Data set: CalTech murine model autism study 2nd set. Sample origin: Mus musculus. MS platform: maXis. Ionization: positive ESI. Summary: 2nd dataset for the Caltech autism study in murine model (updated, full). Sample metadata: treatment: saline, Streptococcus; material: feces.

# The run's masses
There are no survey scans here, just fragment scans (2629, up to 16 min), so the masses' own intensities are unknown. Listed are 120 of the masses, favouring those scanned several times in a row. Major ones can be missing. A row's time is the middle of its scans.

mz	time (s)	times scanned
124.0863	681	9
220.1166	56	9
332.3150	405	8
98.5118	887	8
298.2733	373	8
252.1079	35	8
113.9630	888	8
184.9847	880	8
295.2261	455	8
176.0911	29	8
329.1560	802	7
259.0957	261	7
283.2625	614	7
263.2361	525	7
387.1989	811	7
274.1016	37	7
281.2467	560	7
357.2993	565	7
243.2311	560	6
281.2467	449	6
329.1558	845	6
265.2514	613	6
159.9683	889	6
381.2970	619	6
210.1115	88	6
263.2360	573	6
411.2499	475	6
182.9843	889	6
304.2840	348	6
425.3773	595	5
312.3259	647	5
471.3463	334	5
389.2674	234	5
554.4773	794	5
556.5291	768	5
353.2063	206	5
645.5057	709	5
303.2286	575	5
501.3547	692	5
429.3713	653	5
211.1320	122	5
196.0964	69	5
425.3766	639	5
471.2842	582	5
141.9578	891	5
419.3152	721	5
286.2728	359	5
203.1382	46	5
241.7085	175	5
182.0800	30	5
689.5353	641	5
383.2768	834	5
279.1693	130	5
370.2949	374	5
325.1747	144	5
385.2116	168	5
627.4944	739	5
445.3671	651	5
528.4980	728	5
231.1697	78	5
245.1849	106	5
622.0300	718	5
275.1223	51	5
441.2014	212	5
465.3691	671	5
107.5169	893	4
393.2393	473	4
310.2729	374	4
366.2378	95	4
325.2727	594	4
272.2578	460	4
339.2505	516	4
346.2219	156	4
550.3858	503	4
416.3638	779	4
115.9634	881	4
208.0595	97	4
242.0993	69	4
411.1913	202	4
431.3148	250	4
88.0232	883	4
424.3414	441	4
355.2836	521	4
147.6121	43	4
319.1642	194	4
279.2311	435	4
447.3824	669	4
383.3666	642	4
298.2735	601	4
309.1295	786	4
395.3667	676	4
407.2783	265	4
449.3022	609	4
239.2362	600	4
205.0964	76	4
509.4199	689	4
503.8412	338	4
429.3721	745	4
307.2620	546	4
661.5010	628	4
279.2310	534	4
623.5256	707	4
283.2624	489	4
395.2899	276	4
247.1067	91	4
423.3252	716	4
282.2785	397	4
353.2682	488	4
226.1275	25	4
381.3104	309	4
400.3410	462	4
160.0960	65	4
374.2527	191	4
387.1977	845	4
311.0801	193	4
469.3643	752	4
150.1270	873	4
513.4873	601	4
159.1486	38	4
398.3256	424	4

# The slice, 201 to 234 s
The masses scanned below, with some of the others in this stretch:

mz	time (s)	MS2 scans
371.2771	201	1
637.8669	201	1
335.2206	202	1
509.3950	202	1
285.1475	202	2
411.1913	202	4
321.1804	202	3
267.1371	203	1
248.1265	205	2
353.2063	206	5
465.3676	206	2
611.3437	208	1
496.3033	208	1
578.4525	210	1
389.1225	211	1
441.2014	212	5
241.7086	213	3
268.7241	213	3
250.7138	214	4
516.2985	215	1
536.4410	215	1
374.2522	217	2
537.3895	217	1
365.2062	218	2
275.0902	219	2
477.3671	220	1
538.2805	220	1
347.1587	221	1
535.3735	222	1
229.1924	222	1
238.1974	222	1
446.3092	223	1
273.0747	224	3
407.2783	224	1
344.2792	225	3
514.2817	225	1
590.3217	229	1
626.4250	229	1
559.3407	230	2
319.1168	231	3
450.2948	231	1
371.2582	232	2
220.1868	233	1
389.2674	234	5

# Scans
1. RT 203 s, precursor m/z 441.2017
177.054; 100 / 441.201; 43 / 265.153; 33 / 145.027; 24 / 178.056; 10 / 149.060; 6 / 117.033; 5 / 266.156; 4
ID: [M+H]+ of Diferuloyl putrescine (C24H28N2O6); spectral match. COc1cc(C=CC(=O)NCCCCNC(=O)C=Cc2ccc(O)c(OC)c2)ccc1O.
Peak assignments:
117.033 = C8H5O+
145.027 = C9H5O2+
149.060 = C9H9O2+
177.054 = C10H9O3+ feruloyl acylium
265.153 = C14H21N2O3+ loss of C10H8O3
441.201 = precursor

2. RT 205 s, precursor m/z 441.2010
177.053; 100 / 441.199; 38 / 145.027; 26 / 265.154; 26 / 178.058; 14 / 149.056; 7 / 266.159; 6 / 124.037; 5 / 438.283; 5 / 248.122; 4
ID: Level 3: C24H28N2O6 | [M+H]+ | Diferuloyl putrescine or isomer | COc1cc(C=CC(=O)NCCCCNC(=O)C=Cc2ccc(O)c(OC)c2)ccc1O.
Peak assignments:
145.027 = C9H5O2+
149.056 = C4H9N2O4+
177.053 = C10H9O3+
265.154 = C14H21N2O3+ loss of C10H8O3
441.199 = precursor

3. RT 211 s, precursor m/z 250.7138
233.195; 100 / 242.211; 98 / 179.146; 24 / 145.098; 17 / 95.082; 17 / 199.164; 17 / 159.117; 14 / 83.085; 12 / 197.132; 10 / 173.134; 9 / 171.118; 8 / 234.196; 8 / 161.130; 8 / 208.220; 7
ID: Formula: undetermined. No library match.

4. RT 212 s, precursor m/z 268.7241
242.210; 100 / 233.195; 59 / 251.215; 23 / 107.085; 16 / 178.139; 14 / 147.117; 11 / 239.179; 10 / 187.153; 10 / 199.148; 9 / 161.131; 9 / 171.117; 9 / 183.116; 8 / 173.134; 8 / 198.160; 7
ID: Formula: undetermined. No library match.

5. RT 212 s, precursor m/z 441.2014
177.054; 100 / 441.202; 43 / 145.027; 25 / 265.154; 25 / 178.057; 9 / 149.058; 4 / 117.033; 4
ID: Diferuloyl putrescine, C24H28N2O6, [M+H]+, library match (level 2). SMILES COc1cc(C=CC(=O)NCCCCNC(=O)C=Cc2ccc(O)c(OC)c2)ccc1O.
Peak assignments:
117.033 = C8H5O+
145.027 = C9H5O2+
149.058 = C9H9O2+
177.054 = C10H9O3+ feruloyl acylium
265.154 = C14H21N2O3+ loss of C10H8O3
441.202 = precursor

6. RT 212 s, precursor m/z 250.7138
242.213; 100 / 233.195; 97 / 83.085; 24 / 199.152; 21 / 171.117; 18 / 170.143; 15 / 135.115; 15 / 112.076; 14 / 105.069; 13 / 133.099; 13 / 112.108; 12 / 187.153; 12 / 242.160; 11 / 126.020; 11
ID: Formula: undetermined. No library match.

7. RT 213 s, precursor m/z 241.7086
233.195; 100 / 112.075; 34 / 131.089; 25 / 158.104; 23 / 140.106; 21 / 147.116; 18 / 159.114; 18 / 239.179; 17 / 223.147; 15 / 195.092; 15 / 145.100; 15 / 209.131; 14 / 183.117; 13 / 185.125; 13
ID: Formula: undetermined. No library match.

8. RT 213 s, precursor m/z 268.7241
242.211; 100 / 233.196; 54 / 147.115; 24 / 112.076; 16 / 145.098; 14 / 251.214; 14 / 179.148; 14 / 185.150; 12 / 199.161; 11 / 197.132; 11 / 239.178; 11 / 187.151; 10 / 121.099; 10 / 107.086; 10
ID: Formula: undetermined. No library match.

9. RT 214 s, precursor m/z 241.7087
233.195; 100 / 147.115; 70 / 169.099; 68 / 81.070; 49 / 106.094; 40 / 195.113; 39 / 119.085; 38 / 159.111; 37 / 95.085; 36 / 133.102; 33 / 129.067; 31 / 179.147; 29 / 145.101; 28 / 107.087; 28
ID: Formula: undetermined. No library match.

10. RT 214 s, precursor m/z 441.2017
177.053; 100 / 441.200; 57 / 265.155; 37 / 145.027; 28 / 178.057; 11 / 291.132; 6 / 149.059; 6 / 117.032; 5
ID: [M+H]+, C24H28N2O6, c1(C=CC(=O)NCCCCNC(=O)C=Cc2ccc(O)c(OC)c2)ccc(O)c(OC)c1, Diferuloyl putrescine [level 2].
Peak assignments:
117.032 = C8H5O+
145.027 = C9H5O2+
149.059 = C9H9O2+
177.053 = C10H9O3+ feruloyl acylium
265.155 = C14H21N2O3+ loss of C10H8O3
441.200 = precursor

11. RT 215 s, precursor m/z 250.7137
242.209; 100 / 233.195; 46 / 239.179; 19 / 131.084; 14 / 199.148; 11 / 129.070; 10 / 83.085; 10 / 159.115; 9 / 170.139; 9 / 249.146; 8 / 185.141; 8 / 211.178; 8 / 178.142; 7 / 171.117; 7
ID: Formula: undetermined. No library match.

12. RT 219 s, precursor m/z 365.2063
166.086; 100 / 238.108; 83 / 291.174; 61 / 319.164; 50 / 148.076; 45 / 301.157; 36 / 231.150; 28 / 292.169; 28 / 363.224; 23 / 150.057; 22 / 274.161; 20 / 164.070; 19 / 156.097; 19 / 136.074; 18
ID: Tentative composition C19H29N2O5+. This scan alone may not settle the call.

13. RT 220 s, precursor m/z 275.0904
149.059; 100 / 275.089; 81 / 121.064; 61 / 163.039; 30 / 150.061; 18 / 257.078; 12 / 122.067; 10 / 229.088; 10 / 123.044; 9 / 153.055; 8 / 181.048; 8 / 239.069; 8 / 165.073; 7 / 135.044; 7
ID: Likely formula C15H14O5 ([M+H]+, ion C15H15O5+). Confidence 0.95.
Peak assignments:
121.064 = C8H9O+ loss of C7H6O4
123.044 = C7H7O2+ loss of C8H8O3
135.044 = C8H7O2+ loss of C7H8O3
149.059 = C9H9O2+ loss of C6H6O3
153.055 = C8H9O3+ loss of C7H6O2
163.039 = C9H7O3+ loss of C6H8O2
239.069 = C15H11O3+ loss of 2 H2O
275.089 = precursor
Ranked candidates for C15H14O5 [M+H]+:
6'-Hydroxy-O-desmethylangolensin, CC(C(=O)c1c(O)cc(O)cc1O)c1ccc(O)cc1 0.27
3'-Hydroxy-O-desmethylangolensin, CC(C(=O)c1ccc(O)c(O)c1O)c1ccc(O)cc1 0.17
5'-Hydroxy-O-desmethylangolensin, CC(C(=O)c1cc(O)c(O)cc1O)c1ccc(O)cc1 0.14
2,5-dihydroxy-4-[1-(4-hydroxyphenyl)ethyl]benzoic acid, CC(c1ccc(O)cc1)c1cc(O)c(C(=O)O)cc1O 0.04
none of these 0.38

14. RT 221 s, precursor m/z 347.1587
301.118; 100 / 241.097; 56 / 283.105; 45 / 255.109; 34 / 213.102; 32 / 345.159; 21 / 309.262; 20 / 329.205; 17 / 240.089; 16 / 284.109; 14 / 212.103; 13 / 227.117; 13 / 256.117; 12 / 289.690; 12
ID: Tentative composition C18H23N2O5+. Confidence 0.60.
Peak assignments:
212.103 = C11H16O4+•
213.102 = C13H13N2O+ loss of C5H10O4
227.117 = C14H15N2O+ loss of C4H8O4
240.089 = C14H12N2O2+•
241.097 = C14H13N2O2+ loss of C4H10O3
255.109 = C12H17NO5+•
256.117 = C12H18NO5+ loss of C6H5N
301.118 = C16H17N2O4+ loss of C2H6O

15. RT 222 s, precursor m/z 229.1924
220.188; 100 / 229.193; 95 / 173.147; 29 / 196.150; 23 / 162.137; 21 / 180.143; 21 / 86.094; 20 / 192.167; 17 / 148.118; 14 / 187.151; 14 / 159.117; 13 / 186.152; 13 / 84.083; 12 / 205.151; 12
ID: Formula: undetermined. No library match.

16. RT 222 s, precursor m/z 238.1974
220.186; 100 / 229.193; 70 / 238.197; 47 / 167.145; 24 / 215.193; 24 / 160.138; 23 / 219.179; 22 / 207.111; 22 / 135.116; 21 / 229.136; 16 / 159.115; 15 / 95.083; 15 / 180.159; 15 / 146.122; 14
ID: Mass differences fit H2O to 220.186. Formula: undetermined. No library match.

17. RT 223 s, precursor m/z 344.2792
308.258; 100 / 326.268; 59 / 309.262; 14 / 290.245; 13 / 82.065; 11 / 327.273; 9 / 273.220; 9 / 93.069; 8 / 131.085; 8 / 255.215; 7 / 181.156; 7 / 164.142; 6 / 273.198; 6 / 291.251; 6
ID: Composition C19H38NO4+; not identified further. Confidence 1.00.
Peak assignments:
82.065 = C5H8N+
93.069 = C7H9+
131.085 = C10H11+
164.142 = C11H18N+
273.220 = C19H29O+
308.258 = C19H34NO2+ loss of 2 H2O
326.268 = C19H36NO3+ loss of H2O

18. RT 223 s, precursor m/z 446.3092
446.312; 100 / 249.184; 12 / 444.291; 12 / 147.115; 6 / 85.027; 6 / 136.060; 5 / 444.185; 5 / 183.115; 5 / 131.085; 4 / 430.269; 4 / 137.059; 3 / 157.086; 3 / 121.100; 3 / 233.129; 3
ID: By mass alone: 157.086 C8H13O3+, 131.085 C10H11+, 121.100 C9H13+. Formula: undetermined. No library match.

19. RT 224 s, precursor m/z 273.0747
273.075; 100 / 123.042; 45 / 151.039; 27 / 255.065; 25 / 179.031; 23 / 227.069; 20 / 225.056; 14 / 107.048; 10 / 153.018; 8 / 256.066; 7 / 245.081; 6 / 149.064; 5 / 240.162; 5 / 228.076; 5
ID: Mass differences fit CH2O2 to 227.069. Formula: undetermined. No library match.

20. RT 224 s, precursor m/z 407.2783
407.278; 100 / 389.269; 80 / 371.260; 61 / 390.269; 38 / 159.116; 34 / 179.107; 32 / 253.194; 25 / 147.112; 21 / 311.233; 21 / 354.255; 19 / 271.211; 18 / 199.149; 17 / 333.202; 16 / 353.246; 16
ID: Mass differences fit 3 H2O to 353.246. By mass alone: 159.116 C12H15+, 147.112 C6H15N2O2+. Formula: undetermined. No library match.

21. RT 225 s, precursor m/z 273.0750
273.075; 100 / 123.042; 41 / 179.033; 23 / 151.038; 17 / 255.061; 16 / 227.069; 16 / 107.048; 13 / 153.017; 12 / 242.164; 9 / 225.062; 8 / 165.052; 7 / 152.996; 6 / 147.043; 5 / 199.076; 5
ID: Composition C15H13O5+; not identified further.

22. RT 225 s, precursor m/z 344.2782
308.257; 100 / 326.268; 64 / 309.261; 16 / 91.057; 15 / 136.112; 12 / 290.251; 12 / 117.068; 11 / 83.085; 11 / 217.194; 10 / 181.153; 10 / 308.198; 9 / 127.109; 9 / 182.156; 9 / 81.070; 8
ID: Composition C19H38NO4+; not identified further. Confidence 0.99.
Peak assignments:
81.070 = C6H9+
83.085 = C6H11+
136.112 = C9H14N+
217.194 = C16H25+
308.257 = C19H34NO2+ loss of 2 H2O
326.268 = C19H36NO3+ loss of H2O

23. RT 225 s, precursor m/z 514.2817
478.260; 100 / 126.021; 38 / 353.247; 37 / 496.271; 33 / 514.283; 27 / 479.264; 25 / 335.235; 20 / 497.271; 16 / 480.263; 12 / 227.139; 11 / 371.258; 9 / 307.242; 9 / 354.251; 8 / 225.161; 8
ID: Likely formula C26H43NO7S ([M+H]+, ion C26H44NO7S+). Confidence 0.80.
Peak assignments:
126.021 = C2H8NO3S+
307.242 = C23H31+
335.235 = C24H31O+
353.247 = C24H33O2+
371.258 = C24H35O3+
478.260 = C26H40NO5S+ loss of 2 H2O
496.271 = C26H42NO6S+ loss of H2O
514.283 = precursor
Ranked candidates for C26H43NO7S [M+H]+:
CC(CCC(=O)NCCS(=O)(=O)O)C1CCC2C3C(=O)C(O)C4CC(O)CCC4(C)C3CCC12C (in silico) 0.11
7-oxo-taurodeoxycholate, CC(CCC(=O)NCCS(=O)(=O)O)C1CCC2C3C(=O)CC4CC(O)CCC4(C)C3CC(O)C12C 0.09
none of these 0.80

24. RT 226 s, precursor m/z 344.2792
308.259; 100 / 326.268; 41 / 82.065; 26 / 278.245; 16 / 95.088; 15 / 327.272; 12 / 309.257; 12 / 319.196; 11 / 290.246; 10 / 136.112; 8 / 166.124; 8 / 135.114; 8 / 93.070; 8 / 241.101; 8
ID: Composition C19H38NO4+; not identified further. Confidence 0.98.
Peak assignments:
82.065 = C5H8N+
93.070 = C7H9+
136.112 = C9H14N+
290.246 = C19H32NO+ loss of 3 H2O
308.259 = C19H34NO2+ loss of 2 H2O
326.268 = C19H36NO3+ loss of H2O

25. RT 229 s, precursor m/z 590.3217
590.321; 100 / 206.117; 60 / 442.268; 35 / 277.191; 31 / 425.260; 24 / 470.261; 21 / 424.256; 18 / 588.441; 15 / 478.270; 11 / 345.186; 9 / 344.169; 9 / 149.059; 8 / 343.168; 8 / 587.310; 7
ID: A weak lead: LPC 22:6, C30H50NO7P, [M+Na]+. This scan alone may not settle the call. Confidence 0.53.
Peak assignments:
149.059 = C9H9O2+
206.117 = C12H16NO2+
424.256 = C21H40NNaO4P+ loss of C9H10O3
470.261 = C22H42NNaO6P+ loss of C8H8O
478.270 = C26H41NO5P+ loss of C4H9NaO2
590.321 = precursor

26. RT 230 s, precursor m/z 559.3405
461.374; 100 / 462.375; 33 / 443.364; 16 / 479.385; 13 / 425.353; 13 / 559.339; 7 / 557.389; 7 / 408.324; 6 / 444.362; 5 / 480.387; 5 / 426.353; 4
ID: Tentative composition C28H51N2O7S+. Confidence 0.64.
Peak assignments:
425.353 = C25H49N2OS+ loss of C3H2O6
443.364 = C25H51N2O2S+ loss of C3O5
461.374 = C28H49N2O3+ loss of H2O4S
479.385 = C28H51N2O4+ loss of SO3
559.339 = precursor
Ranked candidates for C28H50N2O7S [M+H]+:
CC(CCC(=O)NCCCCN)C1CCC2C3C(O)CC4CC(OS(=O)(=O)O)CCC4(C)C3CC(O)C12C (in silico) 0.06
CC(CCC(=O)NCCCCN)C1CCC2C3C(OS(=O)(=O)O)CC4CC(O)CCC4(C)C3CC(O)C12C (in silico) 0.04
none of these 0.90

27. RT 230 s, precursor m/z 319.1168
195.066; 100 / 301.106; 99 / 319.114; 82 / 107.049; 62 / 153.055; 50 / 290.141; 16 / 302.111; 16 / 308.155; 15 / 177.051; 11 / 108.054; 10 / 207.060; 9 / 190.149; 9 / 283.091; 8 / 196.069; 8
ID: Mass differences fit H2O to 301.106. Formula: undetermined. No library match.

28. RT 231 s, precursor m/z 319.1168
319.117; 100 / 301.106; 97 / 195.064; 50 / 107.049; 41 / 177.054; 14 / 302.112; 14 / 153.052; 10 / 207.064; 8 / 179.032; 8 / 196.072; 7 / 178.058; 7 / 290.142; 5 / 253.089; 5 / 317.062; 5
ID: Likely formula C17H18O6 ([M+H]+, ion C17H19O6+). Confidence 0.83.
Peak assignments:
107.049 = C7H7O+
177.054 = C10H9O3+ loss of C7H10O3
179.032 = C9H7O4+ loss of C8H12O2
195.064 = C10H11O4+ loss of C7H8O2
207.064 = C11H11O4+ loss of C6H8O2
301.106 = C17H17O5+ loss of H2O
319.117 = precursor

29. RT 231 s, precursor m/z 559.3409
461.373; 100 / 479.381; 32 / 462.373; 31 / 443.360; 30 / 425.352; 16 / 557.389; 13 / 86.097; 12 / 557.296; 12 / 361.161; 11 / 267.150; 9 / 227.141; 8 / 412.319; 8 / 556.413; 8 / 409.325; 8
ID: Likely formula C28H50N2O7S ([M+H]+, ion C28H51N2O7S+). This scan alone may not settle the call. Confidence 0.83.
Peak assignments:
86.097 = C5H12N+
412.319 = C27H42NO2+
425.352 = C25H49N2OS+ loss of C3H2O6
461.373 = C28H49N2O3+ loss of H2O4S
479.381 = C28H51N2O4+ loss of SO3
Ranked candidates for C28H50N2O7S [M+H]+:
CC(CCC(=O)NCCCCN)C1CCC2C3C(O)CC4CC(OS(=O)(=O)O)CCC4(C)C3CC(O)C12C (in silico) 0.14
CC(CCC(=O)NCCCCN)C1CCC2C3C(O)CC4CC(O)CCC4(C)C3CC(OS(=O)(=O)O)C12C (in silico) 0.03
none of these 0.83

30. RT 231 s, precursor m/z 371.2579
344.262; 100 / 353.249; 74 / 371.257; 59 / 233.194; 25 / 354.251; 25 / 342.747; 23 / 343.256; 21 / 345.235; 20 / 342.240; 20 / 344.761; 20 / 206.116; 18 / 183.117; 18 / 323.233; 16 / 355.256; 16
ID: Tentative composition C24H35O3+. Some main peaks are unassigned, so the spectrum may be mixed.

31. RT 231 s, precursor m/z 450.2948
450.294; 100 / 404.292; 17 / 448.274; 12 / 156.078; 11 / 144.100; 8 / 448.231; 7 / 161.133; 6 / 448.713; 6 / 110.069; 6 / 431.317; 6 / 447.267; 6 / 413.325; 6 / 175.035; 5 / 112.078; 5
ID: Formula: undetermined. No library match.

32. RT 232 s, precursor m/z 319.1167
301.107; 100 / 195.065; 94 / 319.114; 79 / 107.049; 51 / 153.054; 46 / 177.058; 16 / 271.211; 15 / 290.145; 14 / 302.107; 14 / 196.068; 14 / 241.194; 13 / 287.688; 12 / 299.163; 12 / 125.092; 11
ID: Candidate ion formulas, none certain: C17H19O6+ 0.96. Top candidate: [M+H]+ of C17H18O6. Under C17H19O6+: fragments: 301.107 C17H17O5+, 195.065 C10H11O4+, 153.054 C8H9O3+, 107.049 C7H7O+. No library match.

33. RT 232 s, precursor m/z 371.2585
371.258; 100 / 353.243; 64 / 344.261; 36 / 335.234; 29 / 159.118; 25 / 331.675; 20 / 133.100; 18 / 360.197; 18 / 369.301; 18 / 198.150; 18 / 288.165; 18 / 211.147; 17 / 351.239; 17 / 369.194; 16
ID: By mass alone: 133.100 C10H13+. Formula: undetermined. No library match.

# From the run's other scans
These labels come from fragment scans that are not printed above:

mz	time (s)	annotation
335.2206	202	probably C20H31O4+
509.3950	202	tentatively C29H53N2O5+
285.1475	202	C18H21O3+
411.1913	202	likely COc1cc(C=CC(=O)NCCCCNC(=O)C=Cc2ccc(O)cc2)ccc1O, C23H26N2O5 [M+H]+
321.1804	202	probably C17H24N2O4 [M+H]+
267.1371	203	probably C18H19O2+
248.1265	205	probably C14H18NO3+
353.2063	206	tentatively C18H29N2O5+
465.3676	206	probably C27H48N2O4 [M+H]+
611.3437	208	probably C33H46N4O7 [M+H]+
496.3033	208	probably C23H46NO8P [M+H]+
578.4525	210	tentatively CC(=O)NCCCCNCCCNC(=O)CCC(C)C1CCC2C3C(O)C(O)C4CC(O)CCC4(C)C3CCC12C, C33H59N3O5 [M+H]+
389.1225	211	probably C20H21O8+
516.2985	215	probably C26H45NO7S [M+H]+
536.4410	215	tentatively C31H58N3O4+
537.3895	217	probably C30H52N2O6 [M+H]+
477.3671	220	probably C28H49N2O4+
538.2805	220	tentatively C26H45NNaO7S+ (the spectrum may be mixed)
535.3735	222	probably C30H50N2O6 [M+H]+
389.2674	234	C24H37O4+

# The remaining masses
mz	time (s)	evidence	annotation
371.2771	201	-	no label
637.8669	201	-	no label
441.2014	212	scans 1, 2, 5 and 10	putatively Diferuloyl putrescine, C24H28N2O6 [M+H]+
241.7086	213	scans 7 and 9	no label
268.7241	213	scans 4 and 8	no label
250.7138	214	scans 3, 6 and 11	no label
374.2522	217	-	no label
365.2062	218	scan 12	tentatively C19H29N2O5+
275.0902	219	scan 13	probably C15H14O5 [M+H]+
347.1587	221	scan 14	tentatively C18H23N2O5+
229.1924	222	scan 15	no label
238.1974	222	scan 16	no label
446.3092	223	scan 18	no label
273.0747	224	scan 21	probably C15H13O5+
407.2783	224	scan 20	no label
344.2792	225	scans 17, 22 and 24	C19H38NO4+
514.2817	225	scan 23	probably C26H43NO7S [M+H]+
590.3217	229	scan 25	tentatively LPC 22:6, C30H50NO7P [M+Na]+
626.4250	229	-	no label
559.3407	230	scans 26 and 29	probably C28H50N2O7S [M+H]+
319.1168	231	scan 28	probably C17H18O6 [M+H]+
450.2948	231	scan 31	no label
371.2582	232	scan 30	tentatively C24H35O3+ (the spectrum may be mixed)
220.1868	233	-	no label